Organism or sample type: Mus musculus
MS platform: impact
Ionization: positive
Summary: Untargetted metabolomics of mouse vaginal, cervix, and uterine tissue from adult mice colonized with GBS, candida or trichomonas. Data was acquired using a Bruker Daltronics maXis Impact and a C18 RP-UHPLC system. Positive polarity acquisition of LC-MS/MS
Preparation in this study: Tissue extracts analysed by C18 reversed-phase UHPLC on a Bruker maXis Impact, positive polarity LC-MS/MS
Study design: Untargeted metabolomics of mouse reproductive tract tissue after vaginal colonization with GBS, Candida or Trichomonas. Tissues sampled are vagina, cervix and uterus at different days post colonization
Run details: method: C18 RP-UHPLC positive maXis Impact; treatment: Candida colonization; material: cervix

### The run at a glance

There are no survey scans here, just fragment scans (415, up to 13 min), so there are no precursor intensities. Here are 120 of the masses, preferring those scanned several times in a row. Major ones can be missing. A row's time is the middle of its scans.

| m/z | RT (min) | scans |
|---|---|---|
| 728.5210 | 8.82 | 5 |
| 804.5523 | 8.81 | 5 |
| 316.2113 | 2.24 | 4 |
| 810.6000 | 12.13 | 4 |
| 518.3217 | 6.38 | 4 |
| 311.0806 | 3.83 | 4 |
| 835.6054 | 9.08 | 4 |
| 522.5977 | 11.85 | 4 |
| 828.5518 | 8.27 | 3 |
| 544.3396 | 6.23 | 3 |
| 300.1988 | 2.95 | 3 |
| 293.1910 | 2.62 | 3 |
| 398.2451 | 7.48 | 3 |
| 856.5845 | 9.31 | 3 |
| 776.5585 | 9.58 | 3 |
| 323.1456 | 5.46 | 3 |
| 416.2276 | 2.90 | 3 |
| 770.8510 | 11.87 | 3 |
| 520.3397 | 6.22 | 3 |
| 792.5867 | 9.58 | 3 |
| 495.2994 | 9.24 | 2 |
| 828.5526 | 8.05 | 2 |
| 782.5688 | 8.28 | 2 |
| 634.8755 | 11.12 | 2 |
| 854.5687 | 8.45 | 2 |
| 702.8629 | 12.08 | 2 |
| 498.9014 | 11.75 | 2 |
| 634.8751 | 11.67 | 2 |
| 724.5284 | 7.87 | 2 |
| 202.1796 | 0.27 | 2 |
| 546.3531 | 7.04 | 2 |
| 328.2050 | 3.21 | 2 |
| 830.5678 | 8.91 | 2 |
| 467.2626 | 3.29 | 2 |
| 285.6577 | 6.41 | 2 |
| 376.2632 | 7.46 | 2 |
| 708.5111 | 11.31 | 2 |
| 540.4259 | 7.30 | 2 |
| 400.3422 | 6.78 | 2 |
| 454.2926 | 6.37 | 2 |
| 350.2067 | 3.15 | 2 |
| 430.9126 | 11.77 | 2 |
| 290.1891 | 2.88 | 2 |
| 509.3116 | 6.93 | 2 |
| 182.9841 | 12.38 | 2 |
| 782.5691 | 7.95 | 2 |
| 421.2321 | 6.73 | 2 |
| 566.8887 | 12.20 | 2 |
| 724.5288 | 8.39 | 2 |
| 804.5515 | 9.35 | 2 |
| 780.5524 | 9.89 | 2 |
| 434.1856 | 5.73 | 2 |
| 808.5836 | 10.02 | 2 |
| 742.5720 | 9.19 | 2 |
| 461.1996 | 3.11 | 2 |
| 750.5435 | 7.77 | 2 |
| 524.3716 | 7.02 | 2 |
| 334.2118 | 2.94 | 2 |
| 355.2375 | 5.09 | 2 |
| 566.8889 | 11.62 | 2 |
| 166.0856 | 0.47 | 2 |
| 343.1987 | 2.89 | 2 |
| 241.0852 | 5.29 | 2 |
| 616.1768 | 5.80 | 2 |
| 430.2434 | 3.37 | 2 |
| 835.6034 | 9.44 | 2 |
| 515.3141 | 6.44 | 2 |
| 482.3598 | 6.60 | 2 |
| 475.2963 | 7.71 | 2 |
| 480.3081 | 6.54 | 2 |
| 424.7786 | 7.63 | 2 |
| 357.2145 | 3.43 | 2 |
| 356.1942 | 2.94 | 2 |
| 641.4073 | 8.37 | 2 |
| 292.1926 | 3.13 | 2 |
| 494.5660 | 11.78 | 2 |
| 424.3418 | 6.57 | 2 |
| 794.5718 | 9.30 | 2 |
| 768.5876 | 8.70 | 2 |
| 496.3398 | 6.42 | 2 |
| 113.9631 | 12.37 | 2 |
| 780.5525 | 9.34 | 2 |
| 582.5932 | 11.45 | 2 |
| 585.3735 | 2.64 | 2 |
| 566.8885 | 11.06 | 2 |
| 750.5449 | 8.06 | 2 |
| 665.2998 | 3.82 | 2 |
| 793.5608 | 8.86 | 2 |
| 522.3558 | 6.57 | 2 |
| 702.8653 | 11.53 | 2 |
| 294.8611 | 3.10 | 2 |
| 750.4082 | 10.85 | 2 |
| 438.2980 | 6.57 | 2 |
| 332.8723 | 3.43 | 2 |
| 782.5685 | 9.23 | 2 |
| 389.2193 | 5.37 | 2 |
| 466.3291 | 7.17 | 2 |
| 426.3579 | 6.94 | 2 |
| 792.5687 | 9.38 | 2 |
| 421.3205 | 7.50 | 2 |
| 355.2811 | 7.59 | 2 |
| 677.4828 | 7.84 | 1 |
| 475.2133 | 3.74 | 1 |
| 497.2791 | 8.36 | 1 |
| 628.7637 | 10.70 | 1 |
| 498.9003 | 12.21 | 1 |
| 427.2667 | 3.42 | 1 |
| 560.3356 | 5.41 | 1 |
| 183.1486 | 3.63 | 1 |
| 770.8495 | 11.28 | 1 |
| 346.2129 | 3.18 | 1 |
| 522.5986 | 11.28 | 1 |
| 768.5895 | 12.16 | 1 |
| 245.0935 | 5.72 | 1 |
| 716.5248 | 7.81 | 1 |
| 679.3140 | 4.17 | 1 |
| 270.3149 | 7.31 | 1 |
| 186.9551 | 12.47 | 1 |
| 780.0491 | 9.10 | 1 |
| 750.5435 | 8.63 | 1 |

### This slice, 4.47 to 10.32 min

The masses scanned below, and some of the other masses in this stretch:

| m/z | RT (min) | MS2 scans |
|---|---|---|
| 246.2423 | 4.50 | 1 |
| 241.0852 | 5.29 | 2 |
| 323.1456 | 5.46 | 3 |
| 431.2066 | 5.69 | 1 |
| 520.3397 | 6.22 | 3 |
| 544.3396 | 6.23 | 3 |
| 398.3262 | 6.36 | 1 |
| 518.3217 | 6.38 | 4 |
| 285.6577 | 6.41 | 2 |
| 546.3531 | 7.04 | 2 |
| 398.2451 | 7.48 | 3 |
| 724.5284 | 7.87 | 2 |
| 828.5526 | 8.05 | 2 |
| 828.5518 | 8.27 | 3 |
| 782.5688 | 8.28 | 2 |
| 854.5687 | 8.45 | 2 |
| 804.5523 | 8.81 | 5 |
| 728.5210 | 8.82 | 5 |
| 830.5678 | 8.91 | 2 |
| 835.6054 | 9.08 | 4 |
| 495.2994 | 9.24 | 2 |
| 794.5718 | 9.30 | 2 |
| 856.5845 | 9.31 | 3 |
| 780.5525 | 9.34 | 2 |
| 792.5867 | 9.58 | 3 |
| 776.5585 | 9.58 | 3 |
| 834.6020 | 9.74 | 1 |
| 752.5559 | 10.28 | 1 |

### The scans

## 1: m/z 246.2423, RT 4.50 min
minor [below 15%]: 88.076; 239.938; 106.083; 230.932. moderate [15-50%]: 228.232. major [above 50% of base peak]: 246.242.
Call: Composition C14H32NO2+; not identified further. (p = 0.96).
Peak formulas, by exact mass: 246.242 C14H32NO2+ precursor; 228.232 C14H30NO+ (loss of H2O); 88.076 C4H10NO+
Possible structures (probability): 46% 2-[decyl(2-hydroxyethyl)amino]ethanol, CCCCCCCCCCN(CCO)CCO as [M+H]+; 10% Myristic acid, CCCCCCCCCCCCCC(=O)O as [M+NH4]+; 44% not listed

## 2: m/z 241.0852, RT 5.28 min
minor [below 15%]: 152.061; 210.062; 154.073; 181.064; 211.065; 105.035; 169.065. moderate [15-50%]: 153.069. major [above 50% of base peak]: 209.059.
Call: [M+H]+ of Methyl 2-benzoylbenzoate (C15H12O3); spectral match. COC(=O)c1ccccc1C(=O)c1ccccc1.
Peak formulas, by exact mass: 209.059 C14H9O2+ (loss of CH4O); 181.064 C13H9O+ from *c1ccccc1C(=O)c1ccccc1; 169.065 C12H9O+ (loss of C3H4O2); 153.069 C12H9+ (loss of C3H4O3); 152.061 C12H8+•

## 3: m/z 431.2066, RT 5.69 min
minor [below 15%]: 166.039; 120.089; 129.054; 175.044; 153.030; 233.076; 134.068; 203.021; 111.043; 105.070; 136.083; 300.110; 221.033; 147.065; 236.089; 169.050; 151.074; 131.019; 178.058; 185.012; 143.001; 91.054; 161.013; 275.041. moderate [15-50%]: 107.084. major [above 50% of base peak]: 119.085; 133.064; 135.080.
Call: C24H31O7+; most likely C24H30O7 as [M+H]+. No structure assigned. (p = 0.85).
Peak formulas, by exact mass: 135.080 C9H11O+; 133.064 C9H9O+; 129.054 C6H9O3+; 119.085 C9H11+; 111.043 C6H7O2+; 107.084 C8H11+; 105.070 C8H9+

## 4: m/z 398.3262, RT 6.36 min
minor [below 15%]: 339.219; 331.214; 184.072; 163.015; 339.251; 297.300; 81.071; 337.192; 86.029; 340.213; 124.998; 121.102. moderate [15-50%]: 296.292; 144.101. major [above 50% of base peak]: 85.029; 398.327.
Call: acylcarnitine; CAR 16:1; C23H43NO4; [M+H]+.
Peak formulas, by exact mass: 398.327 C23H44NO4+ precursor; 339.251 C20H35O4+ (loss of C3H9N); 296.292 C19H38NO+; 144.101 C7H14NO2+; 121.102 C9H13+; 85.029 C4H5O2+

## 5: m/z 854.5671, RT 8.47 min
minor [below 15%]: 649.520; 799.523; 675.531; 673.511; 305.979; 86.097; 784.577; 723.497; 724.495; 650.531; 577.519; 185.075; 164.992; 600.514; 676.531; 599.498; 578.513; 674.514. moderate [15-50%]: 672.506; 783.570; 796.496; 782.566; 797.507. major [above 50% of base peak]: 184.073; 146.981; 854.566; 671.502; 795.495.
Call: Composition C48H82NNaO8P+; not identified further. (p = 0.97). Class: Glycerophospholipids.
Peak formulas, by exact mass: 854.566 C48H82NNaO8P+ precursor; 797.507 C45H75NaO8P+ (loss of C3H7N); 795.495 C45H73NaO8P+ (loss of C3H9N); 164.992 C2H7NaO5P+; 146.981 C2H5NaO4P+; 86.097 C5H12N+

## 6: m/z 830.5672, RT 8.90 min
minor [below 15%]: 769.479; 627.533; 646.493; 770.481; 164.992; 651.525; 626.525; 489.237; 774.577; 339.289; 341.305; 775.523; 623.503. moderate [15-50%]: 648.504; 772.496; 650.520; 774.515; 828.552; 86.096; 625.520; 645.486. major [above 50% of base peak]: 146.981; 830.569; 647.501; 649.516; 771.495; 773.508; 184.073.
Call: Lipid PC 38:5 (C46H82NO8P, [M+Na]+); chains and positions are not fixed. (p = 0.94).
Peak formulas, by exact mass: 830.569 C46H82NNaO8P+ precursor; 773.508 C43H75NaO8P+ (loss of C3H7N); 771.495 C43H73NaO8P+ (loss of C3H9N); 489.237 C25H39NaO6P+; 341.305 C21H41O3+; 339.289 C21H39O3+; 164.992 C2H7NaO5P+; 146.981 C2H5NaO4P+; 86.096 C5H12N+

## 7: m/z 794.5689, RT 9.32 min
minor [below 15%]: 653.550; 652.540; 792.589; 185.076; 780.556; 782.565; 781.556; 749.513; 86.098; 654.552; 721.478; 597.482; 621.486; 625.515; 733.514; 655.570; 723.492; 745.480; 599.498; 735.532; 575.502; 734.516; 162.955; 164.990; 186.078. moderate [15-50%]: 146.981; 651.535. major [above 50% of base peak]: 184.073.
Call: Composition C45H81NO8P+; not identified further. (p = 0.93). Class: Glycerophospholipids.
Peak formulas, by exact mass: 780.556 C44H79NO8P+ (loss of CH2); 749.513 C43H74O8P+ (loss of C2H7N); 721.478 C41H70O8P+ (loss of C4H11N); 653.550 C43H73O4+; 651.535 C43H71O4+

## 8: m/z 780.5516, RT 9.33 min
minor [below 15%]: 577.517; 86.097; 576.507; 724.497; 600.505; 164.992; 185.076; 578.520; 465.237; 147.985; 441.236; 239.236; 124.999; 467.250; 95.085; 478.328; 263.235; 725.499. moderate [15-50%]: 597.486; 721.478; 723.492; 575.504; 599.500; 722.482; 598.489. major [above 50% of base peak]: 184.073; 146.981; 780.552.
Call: Composition C42H80NNaO8P+; not identified further. (p = 0.98). Class: Glycerophospholipids.
Peak formulas, by exact mass: 780.552 C42H80NNaO8P+ precursor; 723.492 C39H73NaO8P+ (loss of C3H7N); 721.478 C39H71NaO8P+ (loss of C3H9N); 164.992 C2H7NaO5P+; 146.981 C2H5NaO4P+; 86.097 C5H12N+

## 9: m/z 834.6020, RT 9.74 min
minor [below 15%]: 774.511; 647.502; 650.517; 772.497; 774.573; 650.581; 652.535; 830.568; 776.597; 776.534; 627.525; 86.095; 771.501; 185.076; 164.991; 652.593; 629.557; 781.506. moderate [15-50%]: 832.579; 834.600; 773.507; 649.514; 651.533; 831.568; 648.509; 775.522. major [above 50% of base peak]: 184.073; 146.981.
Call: Lipid PC 40:6 (C48H84NO8P, [M+H]+); chains and positions are not fixed. (p = 0.91).
Peak formulas, by exact mass: 834.600 C48H85NO8P+ precursor; 775.522 C45H76O8P+ (loss of C3H9N); 774.573 C46H81NO6P+ (loss of C2H4O2); 648.509 C39H71NO4P+; 86.095 C5H12N+

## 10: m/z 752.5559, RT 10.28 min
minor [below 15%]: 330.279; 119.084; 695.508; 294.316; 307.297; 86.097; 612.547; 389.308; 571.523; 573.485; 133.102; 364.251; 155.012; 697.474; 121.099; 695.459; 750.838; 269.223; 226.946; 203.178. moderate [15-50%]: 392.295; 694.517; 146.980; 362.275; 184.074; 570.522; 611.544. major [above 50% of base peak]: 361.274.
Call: Composition C43H79NO7P+; not identified further. (p = 0.96). Class: Glycerophospholipids.
Peak formulas, by exact mass: 694.517 C40H73NO6P+ (loss of C3H6O); 612.547 C37H75NO3P+; 573.485 C37H65O4+; 570.522 C38H68NO2+; 392.295 C27H38NO+; 361.274 C23H37O3+; 330.279 C22H36NO+; 307.297 C21H39O+; 294.316 C20H40N+; 203.178 C15H23+; 133.102 C10H13+

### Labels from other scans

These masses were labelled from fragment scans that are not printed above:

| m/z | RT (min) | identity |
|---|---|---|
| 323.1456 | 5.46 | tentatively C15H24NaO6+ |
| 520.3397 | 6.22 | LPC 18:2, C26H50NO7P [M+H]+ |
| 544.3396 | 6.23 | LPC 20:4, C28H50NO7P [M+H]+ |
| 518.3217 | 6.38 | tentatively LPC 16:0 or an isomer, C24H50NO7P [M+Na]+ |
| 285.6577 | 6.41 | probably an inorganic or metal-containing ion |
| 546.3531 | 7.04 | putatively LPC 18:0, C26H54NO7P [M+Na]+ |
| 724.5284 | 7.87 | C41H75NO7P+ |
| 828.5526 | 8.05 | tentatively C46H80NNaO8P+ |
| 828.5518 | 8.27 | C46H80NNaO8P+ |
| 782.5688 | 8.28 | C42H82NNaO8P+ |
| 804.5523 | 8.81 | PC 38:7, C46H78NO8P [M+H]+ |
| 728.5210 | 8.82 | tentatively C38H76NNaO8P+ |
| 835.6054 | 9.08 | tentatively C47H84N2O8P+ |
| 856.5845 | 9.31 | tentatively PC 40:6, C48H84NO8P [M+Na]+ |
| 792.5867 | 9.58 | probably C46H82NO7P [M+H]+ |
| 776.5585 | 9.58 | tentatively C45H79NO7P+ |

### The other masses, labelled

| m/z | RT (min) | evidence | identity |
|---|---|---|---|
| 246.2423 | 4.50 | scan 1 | C14H32NO2+ |
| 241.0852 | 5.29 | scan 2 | putatively Methyl 2-benzoylbenzoate, C15H12O3 [M+H]+, usually a lab contaminant |
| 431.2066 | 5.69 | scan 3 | probably C24H30O7 [M+H]+ |
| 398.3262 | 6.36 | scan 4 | CAR 16:1, C23H43NO4 [M+H]+ |
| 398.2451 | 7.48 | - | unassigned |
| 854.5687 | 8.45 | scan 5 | C48H82NNaO8P+ |
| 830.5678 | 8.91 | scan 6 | PC 38:5, C46H82NO8P [M+Na]+ |
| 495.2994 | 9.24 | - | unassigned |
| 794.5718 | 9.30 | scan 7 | C45H81NO8P+ |
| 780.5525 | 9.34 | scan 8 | C42H80NNaO8P+ |
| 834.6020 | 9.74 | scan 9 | PC 40:6, C48H84NO8P [M+H]+ |
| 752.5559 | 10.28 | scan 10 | C43H79NO7P+ |